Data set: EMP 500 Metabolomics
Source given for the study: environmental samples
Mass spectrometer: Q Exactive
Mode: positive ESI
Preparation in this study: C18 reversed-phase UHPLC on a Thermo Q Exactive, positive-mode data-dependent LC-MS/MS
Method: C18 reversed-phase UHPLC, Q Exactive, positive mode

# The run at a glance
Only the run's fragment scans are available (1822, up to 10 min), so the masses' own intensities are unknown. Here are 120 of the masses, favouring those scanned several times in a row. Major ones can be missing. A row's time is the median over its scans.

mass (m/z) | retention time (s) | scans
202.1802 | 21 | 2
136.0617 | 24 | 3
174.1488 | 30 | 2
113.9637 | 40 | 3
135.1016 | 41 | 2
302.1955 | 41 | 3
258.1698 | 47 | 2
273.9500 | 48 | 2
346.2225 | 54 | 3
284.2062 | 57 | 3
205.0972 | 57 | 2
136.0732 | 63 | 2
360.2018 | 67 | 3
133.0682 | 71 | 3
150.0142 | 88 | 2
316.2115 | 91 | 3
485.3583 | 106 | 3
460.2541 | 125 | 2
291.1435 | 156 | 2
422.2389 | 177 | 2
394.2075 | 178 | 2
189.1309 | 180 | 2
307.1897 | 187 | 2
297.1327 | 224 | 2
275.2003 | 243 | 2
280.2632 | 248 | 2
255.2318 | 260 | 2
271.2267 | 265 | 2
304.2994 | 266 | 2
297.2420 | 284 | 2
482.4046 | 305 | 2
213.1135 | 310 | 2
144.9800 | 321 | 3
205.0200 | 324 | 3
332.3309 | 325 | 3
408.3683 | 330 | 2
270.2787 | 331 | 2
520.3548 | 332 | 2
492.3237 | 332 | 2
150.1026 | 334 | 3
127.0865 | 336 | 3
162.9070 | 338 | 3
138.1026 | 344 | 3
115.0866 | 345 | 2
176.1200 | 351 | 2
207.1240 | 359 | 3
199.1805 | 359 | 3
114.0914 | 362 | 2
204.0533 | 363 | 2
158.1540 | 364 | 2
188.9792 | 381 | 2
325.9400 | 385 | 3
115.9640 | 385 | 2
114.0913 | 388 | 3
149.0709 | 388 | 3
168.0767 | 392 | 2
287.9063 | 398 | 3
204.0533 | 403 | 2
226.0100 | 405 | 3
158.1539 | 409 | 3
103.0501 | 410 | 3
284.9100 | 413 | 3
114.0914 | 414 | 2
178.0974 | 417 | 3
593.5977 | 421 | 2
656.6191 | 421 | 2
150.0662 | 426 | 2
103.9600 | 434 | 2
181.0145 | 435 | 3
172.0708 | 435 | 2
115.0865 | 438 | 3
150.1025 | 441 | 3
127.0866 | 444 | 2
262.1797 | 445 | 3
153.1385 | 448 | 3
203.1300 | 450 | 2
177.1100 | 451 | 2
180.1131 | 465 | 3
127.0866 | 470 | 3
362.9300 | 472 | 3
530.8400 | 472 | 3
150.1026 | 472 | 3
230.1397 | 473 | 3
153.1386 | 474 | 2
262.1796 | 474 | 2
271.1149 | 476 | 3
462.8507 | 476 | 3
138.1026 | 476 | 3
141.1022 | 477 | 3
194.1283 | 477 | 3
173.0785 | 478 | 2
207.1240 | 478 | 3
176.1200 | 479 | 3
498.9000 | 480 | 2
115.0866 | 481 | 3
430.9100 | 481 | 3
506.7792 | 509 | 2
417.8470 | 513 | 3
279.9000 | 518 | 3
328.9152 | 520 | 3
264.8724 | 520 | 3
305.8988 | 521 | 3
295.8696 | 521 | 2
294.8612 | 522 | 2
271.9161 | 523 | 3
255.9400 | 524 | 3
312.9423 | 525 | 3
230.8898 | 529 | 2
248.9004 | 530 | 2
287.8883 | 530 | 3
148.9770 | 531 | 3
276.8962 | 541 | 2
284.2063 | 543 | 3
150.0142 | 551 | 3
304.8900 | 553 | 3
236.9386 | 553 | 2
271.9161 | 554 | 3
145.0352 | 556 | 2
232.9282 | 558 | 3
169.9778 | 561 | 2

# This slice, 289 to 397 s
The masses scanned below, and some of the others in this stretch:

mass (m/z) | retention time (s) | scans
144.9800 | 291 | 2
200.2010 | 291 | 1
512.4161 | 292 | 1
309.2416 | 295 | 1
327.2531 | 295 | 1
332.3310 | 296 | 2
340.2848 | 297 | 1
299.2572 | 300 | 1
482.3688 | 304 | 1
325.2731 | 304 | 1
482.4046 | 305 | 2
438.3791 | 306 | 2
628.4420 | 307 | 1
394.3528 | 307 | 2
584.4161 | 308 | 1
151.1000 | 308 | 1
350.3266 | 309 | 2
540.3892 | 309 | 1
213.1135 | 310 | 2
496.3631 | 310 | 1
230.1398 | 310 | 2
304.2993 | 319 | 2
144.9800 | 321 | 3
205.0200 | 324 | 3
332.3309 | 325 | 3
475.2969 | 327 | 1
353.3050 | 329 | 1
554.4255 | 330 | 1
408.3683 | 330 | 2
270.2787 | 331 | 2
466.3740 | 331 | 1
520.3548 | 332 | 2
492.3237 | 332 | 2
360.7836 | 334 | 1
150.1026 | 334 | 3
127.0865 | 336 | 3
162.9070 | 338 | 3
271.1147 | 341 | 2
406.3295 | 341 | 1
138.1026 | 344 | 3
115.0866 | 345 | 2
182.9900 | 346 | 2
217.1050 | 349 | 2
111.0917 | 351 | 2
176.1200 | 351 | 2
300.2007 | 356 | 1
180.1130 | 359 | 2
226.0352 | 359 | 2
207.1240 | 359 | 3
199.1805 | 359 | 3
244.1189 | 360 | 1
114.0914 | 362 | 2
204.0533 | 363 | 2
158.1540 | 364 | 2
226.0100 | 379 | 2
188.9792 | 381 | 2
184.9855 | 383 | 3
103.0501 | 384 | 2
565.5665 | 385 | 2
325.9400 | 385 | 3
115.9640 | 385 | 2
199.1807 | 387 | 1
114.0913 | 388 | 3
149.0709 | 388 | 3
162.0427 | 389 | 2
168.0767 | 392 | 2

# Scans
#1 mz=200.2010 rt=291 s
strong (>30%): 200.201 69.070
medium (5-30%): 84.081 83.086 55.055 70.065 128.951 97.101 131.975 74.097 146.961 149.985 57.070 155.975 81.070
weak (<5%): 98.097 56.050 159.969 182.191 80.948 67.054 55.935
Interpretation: The ion is C12H26NO+. (p = 1.00).
Peak formulas, by exact mass: 55.055 C4H7+ loss of C8H19NO; 56.050 C3H6N+ loss of C9H20O; 57.070 C4H9+ loss of C8H17NO; 67.054 C5H7+; 69.070 C5H9+ loss of C7H17NO; 70.065 C4H8N+ loss of C8H18O; 74.097 C4H12N+ loss of C8H14O; 81.070 C6H9+; 83.086 C6H11+ loss of C6H15NO; 84.081 C5H10N+ loss of C7H16O; 97.101 C7H13+ loss of C5H13NO; 98.097 C6H12N+ loss of C6H14O; 182.191 C12H24N+ loss of H2O; 200.201 precursor

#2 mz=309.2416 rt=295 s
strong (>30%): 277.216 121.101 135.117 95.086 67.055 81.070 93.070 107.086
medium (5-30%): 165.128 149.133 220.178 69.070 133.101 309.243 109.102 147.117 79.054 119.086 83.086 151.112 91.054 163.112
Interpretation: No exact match. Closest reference: FA 18:1;O methyl ester ([M+H-H2O]+ 295.2632), shifted by +13.9793 (+O -H2). Ion formula C19H33O3+. Treat the relationship as a lead only.
Peak formulas, by exact mass: 67.055 C5H7+; 69.070 C5H9+; 79.054 C6H7+; 81.070 C6H9+; 83.086 C6H11+; 91.054 C7H7+; 93.070 C7H9+; 95.086 C7H11+; 107.086 C8H11+; 109.102 C8H13+; 119.086 C9H11+ loss of C10H22O3; 121.101 C9H13+ loss of C10H20O3; 133.101 C10H13+ loss of C9H20O3; 135.117 C10H15+ loss of C9H18O3; 147.117 C11H15+ loss of C8H18O3; 149.133 C11H17+ loss of C8H16O3; 151.112 C10H15O+ loss of C9H18O2; 163.112 C11H15O+ loss of C8H18O2; 165.128 C11H17O+ loss of C8H16O2; 277.216 C18H29O2+ loss of CH4O; 309.243 precursor

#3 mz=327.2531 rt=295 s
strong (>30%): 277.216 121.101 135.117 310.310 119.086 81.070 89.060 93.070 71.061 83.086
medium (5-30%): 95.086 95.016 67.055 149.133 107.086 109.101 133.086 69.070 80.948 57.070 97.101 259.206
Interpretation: The ion is C19H35O4+. (p = 1.00).
Peak formulas, by exact mass: 57.070 C4H9+; 67.055 C5H7+; 69.070 C5H9+; 81.070 C6H9+; 83.086 C6H11+; 93.070 C7H9+; 95.086 C7H11+; 97.101 C7H13+; 107.086 C8H11+; 109.101 C8H13+; 119.086 C9H11+; 121.101 C9H13+; 135.117 C10H15+ loss of C9H20O4; 149.133 C11H17+ loss of C8H18O4; 259.206 C18H27O+; 277.216 C18H29O2+

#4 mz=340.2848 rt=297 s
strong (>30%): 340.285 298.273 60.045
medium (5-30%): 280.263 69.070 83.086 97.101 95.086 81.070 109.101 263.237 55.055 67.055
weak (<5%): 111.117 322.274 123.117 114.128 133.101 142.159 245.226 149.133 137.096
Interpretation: Ion C20H38NO3+, likely [M+H]+ of C20H37NO3; structure open. (p = 0.80). Likely class: Fatty Acyls.
Peak formulas, by exact mass: 55.055 C4H7+; 60.045 C2H6NO+; 67.055 C5H7+; 69.070 C5H9+; 81.070 C6H9+; 83.086 C6H11+; 95.086 C7H11+; 97.101 C7H13+; 109.101 C8H13+; 111.117 C8H15+; 114.128 C7H16N+; 123.117 C9H15+; 133.101 C10H13+; 137.096 C9H13O+; 142.159 C9H20N+ loss of C11H18O3; 149.133 C11H17+ loss of C9H21NO3; 245.226 C18H29+; 263.237 C18H31O+ loss of C2H7NO2; 280.263 C18H34NO+ loss of C2H4O2; 298.273 C18H36NO2+ loss of C2H2O; 322.274 C20H36NO2+ loss of H2O; 340.285 precursor

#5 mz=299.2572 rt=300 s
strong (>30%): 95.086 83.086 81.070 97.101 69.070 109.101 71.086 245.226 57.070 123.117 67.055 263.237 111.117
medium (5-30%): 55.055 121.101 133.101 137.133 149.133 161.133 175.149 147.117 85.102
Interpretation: Ion C18H35O3+, likely [M+H]+ of C18H34O3; structure open. (p = 0.83). Likely class: Fatty Acyls.
Peak formulas, by exact mass: 55.055 C4H7+; 57.070 C4H9+; 67.055 C5H7+; 69.070 C5H9+; 71.086 C5H11+; 81.070 C6H9+; 83.086 C6H11+; 85.102 C6H13+; 95.086 C7H11+; 97.101 C7H13+; 109.101 C8H13+ loss of C10H22O3; 111.117 C8H15+ loss of C10H20O3; 121.101 C9H13+; 123.117 C9H15+ loss of C9H20O3; 133.101 C10H13+; 137.133 C10H17+ loss of C8H18O3; 147.117 C11H15+; 149.133 C11H17+; 161.133 C12H17+; 245.226 C18H29+ loss of 3 H2O; 263.237 C18H31O+ loss of 2 H2O

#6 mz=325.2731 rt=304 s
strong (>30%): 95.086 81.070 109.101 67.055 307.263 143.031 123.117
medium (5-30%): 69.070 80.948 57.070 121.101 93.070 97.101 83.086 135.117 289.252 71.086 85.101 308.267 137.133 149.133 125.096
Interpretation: The ion is C20H37O3+. (p = 1.00).
Peak formulas, by exact mass: 57.070 C4H9+; 67.055 C5H7+; 69.070 C5H9+; 71.086 C5H11+; 81.070 C6H9+; 83.086 C6H11+; 85.101 C6H13+; 93.070 C7H9+; 95.086 C7H11+; 97.101 C7H13+; 109.101 C8H13+; 121.101 C9H13+; 123.117 C9H15+; 125.096 C8H13O+; 135.117 C10H15+ loss of C10H22O3; 137.133 C10H17+ loss of C10H20O3; 149.133 C11H17+ loss of C9H20O3; 289.252 C20H33O+ loss of 2 H2O; 307.263 C20H35O2+ loss of H2O

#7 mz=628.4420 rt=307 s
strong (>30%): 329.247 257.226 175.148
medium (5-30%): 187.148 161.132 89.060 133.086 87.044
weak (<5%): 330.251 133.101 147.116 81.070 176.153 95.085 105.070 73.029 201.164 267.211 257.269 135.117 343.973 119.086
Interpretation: Ion C34H62NO9+, likely [M+NH4]+ of C34H58O9; structure open. (p = 0.90). Likely class: Prenol lipids.
Peak formulas, by exact mass: 87.044 C4H7O2+; 133.101 C10H13+; 161.132 C12H17+; 175.148 C13H19+; 187.148 C14H19+; 257.226 C19H29+; 329.247 C22H33O2+
Ranked candidates for C34H58O9 [M+NH4]+: CC(C)C1=CC2=CCC3C(C)(C(=O)OCCOCCOCCOCCOCCOCCOCCO)CCCC3(C)C2CC1 (in silico): 0.17; none of these: 0.83

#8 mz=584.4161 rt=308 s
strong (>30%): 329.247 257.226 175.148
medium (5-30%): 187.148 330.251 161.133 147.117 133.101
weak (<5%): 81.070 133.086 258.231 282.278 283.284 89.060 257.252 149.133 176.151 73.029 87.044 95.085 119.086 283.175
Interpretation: Ion C32H58NO8+, likely [M+NH4]+ of C32H54O8; structure open. (p = 0.75).
Peak formulas, by exact mass: 133.101 C10H13+; 147.117 C11H15+; 161.133 C12H17+; 175.148 C13H19+; 187.148 C14H19+; 257.226 C19H29+

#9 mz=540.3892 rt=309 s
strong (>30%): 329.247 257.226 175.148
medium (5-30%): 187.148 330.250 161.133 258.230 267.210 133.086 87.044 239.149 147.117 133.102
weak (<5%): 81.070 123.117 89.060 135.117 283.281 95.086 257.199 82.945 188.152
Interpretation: The ion is C30H54NO7+. (p = 0.93).
Peak formulas, by exact mass: 87.044 C4H7O2+; 133.102 C10H13+; 147.117 C11H15+; 161.133 C12H17+; 175.148 C13H19+; 187.148 C14H19+; 239.149 C10H23O6+; 257.226 C19H29+; 267.210 C20H27+

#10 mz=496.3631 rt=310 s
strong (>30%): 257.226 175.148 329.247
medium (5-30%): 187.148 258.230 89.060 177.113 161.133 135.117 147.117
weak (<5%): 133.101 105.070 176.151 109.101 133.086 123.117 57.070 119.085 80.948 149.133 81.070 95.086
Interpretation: Ion C28H50NO6+, likely [M+NH4]+ of C28H46O6; structure open. (p = 0.91). Likely class: Prenol lipids.
Peak formulas, by exact mass: 135.117 C10H15+; 147.117 C11H15+; 161.133 C12H17+; 175.148 C13H19+; 187.148 C14H19+; 257.226 C19H29+
Ranked candidates for C28H46O6 [M+NH4]+: CC(C)C1=CC2=CCC3C(C)(C(=O)OCCOCCOCCOCCO)CCCC3(C)C2CC1 (in silico): 0.07; C=CC1(C)CCC2C(=CCC3C(C)(C(=O)OCCOCCOCCOCCO)CCCC23C)C1 (in silico): 0.06; none of these: 0.87

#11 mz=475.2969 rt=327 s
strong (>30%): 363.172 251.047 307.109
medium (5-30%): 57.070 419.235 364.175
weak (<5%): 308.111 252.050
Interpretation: Ion C28H44O4P+, likely [M+H]+ of C28H43O4P; structure open. (p = 0.90). Likely class: Organic phosphoric acids and derivatives.
Peak formulas, by exact mass: 57.070 C4H9+; 251.047 C12H12O4P+; 307.109 C16H20O4P+ loss of C12H24; 363.172 C20H28O4P+ loss of C8H16; 419.235 C24H36O4P+ loss of C4H8

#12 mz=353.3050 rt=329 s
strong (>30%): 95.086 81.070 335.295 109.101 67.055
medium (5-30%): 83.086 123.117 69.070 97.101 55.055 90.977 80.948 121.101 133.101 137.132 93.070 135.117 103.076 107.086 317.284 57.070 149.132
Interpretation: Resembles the [M+H]+ spectrum of FA 22:1 (m/z 339.3258); the precursor differs by +O -H2. Formula C22H40O3, [M+H]+. Most simply CH2 oxidized to a carbonyl, position undetermined. The link is tentative.
Peak formulas, by exact mass: 55.055 C4H7+; 57.070 C4H9+; 67.055 C5H7+; 69.070 C5H9+; 81.070 C6H9+; 83.086 C6H11+; 93.070 C7H9+; 95.086 C7H11+; 97.101 C7H13+; 107.086 C8H11+; 109.101 C8H13+; 121.101 C9H13+; 123.117 C9H15+; 135.117 C10H15+; 137.132 C10H17+; 149.132 C11H17+; 317.284 C22H37O+ loss of 2 H2O; 335.295 C22H39O2+ loss of H2O

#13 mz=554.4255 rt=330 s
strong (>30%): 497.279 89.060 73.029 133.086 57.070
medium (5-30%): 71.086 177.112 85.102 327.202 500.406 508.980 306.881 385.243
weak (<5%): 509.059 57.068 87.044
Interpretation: Ion C28H60NO9+, likely [M+NH4]+ of C28H56O9; structure open. (p = 0.94).
Peak formulas, by exact mass: 57.070 C4H9+; 71.086 C5H11+; 73.029 C3H5O2+; 85.102 C6H13+; 87.044 C4H7O2+; 89.060 C4H9O2+; 133.086 C6H13O3+; 177.112 C8H17O4+; 327.202 C14H31O8+; 385.243 C17H37O9+ loss of C11H23N
Ranked candidates for C28H56O9 [M+NH4]+: CCCCCCCCCCCCCC(=O)OCCOCCOCCOCCOCCOCCOCCO: 0.25; none of these: 0.75

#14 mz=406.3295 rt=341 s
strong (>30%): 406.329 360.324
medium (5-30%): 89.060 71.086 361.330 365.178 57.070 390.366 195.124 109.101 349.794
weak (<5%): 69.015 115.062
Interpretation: Ion C23H45NNaO3+, likely [M+Na]+ of C23H45NO3; structure open. This ion alone may not settle the call. (p = 0.89).
Peak formulas, by exact mass: 57.070 C4H9+; 71.086 C5H11+; 109.101 C8H13+; 360.324 C22H43NNaO+ loss of CH2O2; 406.329 precursor

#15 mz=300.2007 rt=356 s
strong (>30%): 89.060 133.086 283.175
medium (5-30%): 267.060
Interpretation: [M+NH4]+ of C12H26O7; probably Hexaethylene glycol, OCCOCCOCCOCCOCCOCCO or a near isomer. (p = 0.83). Likely class: Organooxygen compounds.
Peak formulas, by exact mass: 89.060 C4H9O2+; 133.086 C6H13O3+; 283.175 C12H27O7+ loss of NH3
Ranked candidates for C12H26O7 [M+NH4]+: Hexaethylene glycol, OCCOCCOCCOCCOCCOCCO: 0.47; none of these: 0.53

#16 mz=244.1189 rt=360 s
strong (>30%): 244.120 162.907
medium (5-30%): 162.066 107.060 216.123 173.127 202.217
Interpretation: Precursor loses CO to 216.123. Low-mass fragments fit 107.060 C6H7N2+.

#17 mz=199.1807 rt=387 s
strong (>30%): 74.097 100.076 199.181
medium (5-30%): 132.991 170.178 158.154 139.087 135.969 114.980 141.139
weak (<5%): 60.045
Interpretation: Ion C11H23N2O+, likely [M+H]+ of C11H22N2O; structure open. (p = 0.84).
Peak formulas, by exact mass: 60.045 C2H6NO+ loss of C9H17N; 74.097 C4H12N+ loss of C7H11NO; 100.076 C5H10NO+ loss of C6H13N; 141.139 C8H17N2+ loss of C3H6O; 158.154 C9H20NO+ loss of C2H3N; 199.181 precursor
Ranked candidates for C11H22N2O [M+H]+: 3-cyclohexyl-1,1-diethylurea, CCN(CC)C(=O)NC1CCCCC1: 0.36; none of these: 0.64

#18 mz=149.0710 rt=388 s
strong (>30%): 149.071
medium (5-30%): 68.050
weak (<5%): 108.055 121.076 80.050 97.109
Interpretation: Ion C8H9N2O+, likely [M+H]+ of C8H8N2O; structure open. (p = 0.90).
Peak formulas, by exact mass: 68.050 C4H6N+ loss of C4H3NO; 80.050 C5H6N+ loss of C3H3NO; 121.076 C7H9N2+ loss of CO; 149.071 precursor
Ranked candidates for C8H8N2O [M+H]+: 1-methylimidazo[1,2-a]pyridin-5-one, Cn1ccn2c(=O)cccc12: 0.06; 3-methyl-5-pyrrol-1-yl-1,2-oxazole, Cc1cc(-n2cccc2)on1: 0.05; 2-methyl-4-(3H-pyrrol-2-yl)-1,3-oxazole, Cc1nc(C2=NC=CC2)co1: 0.03; none of these: 0.86

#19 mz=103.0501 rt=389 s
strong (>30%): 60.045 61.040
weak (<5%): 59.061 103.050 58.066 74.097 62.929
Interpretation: [M+H]+ of C3H6N2O2, probably Acetylurea, CC(=O)NC(N)=O. (p = 0.80).
Peak formulas, by exact mass: 60.045 C2H6NO+ loss of HNCO; 103.050 precursor
Ranked candidates for C3H6N2O2 [M+H]+: Acetylurea, CC(=O)NC(N)=O: 0.80; none of these: 0.20

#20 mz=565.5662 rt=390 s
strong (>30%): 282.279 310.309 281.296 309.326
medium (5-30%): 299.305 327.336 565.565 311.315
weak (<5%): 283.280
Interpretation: [M+H]+ of C36H72N2O2; probably N-[2-(hexadecanoylamino)ethyl]octadecanamide, CCCCCCCCCCCCCCCCCC(=O)NCCNC(=O)CCCCCCCCCCCCCCC or a near isomer. (p = 0.73). Likely class: Fatty Acyls.
Peak formulas, by exact mass: 281.296 C18H37N2+; 282.279 C18H36NO+; 299.305 C18H39N2O+; 309.326 C20H41N2+; 310.309 C20H40NO+; 327.336 C20H43N2O+; 565.565 precursor

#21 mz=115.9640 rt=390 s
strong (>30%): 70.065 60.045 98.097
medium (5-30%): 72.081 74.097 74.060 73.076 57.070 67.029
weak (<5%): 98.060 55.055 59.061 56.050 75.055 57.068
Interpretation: No confident match or formula.

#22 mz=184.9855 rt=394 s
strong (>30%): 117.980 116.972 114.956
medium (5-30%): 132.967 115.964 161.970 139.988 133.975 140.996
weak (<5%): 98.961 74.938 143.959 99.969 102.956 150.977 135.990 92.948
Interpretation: Likely inorganic or metal-containing ion. (p = 0.80)

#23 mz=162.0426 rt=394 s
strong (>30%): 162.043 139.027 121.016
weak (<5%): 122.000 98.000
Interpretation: Reads as calcium adduct ion (CaC2H10N4O2+). (p = 0.67)

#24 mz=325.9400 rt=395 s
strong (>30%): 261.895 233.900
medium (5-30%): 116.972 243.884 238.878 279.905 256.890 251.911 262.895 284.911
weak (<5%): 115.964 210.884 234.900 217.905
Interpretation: Likely inorganic or metal-containing ion. (p = 0.80)

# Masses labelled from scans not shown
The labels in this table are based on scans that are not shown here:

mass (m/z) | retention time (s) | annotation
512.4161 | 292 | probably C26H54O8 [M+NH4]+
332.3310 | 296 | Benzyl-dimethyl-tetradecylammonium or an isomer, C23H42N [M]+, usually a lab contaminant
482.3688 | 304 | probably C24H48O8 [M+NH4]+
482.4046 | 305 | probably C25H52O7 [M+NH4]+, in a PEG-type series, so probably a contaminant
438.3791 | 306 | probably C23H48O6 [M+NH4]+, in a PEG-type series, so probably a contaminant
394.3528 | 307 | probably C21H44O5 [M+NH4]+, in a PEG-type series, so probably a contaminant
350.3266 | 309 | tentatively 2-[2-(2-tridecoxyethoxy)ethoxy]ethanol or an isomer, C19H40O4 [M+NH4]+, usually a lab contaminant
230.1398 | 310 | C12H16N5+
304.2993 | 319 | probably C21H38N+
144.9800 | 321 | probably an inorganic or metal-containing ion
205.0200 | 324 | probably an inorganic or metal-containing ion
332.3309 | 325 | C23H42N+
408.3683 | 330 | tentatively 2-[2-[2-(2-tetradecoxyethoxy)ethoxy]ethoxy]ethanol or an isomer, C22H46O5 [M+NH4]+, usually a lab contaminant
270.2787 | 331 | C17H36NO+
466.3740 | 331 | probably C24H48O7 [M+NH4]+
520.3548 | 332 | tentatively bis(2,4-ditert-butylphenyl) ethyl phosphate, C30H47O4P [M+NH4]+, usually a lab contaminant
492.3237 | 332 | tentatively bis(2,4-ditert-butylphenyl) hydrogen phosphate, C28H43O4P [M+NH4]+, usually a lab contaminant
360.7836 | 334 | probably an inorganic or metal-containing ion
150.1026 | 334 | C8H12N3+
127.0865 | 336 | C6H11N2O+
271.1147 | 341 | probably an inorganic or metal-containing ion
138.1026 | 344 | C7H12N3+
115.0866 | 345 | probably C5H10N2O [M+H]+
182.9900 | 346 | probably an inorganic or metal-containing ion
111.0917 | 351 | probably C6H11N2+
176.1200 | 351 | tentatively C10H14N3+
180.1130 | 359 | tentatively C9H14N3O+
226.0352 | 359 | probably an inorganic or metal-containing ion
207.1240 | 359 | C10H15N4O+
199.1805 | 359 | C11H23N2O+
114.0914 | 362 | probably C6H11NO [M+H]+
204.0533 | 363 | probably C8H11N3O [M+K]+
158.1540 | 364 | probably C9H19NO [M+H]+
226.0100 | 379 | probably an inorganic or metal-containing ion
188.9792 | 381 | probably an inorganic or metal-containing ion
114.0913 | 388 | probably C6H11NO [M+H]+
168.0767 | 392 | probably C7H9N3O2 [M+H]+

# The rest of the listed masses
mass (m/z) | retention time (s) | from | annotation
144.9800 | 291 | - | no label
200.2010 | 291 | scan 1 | C12H26NO+
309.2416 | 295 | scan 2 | C19H33O3+
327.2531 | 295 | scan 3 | C19H35O4+
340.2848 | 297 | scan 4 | probably C20H37NO3 [M+H]+
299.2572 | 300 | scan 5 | probably C18H34O3 [M+H]+
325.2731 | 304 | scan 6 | C20H37O3+
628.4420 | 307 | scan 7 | probably C34H58O9 [M+NH4]+
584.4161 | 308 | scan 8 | probably C32H54O8 [M+NH4]+
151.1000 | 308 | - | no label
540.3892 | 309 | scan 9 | C30H54NO7+
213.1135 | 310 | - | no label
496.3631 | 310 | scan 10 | probably C28H46O6 [M+NH4]+
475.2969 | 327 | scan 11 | probably C28H43O4P [M+H]+
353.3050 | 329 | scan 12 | probably C22H40O3 [M+H]+
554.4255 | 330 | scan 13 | probably C28H56O9 [M+NH4]+
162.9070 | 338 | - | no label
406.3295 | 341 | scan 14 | probably C23H45NO3 [M+Na]+
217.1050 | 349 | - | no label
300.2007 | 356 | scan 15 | likely Hexaethylene glycol or an isomer, C12H26O7 [M+NH4]+, usually a lab contaminant
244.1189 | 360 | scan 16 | no label
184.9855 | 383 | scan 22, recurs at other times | probably an inorganic or metal-containing ion (perhaps background, or a peak's tail)
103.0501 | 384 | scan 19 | likely Acetylurea, C3H6N2O2 [M+H]+
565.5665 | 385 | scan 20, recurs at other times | likely N-[2-(hexadecanoylamino)ethyl]octadecanamide or an isomer, C36H72N2O2 [M+H]+, usually a lab contaminant (perhaps background, or a peak's tail)
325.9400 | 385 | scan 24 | probably an inorganic or metal-containing ion
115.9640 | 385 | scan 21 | no label
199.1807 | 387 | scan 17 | probably C11H22N2O [M+H]+
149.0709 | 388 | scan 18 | probably C8H8N2O [M+H]+
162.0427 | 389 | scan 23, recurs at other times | probably a calcium adduct ion (perhaps background, or a peak's tail)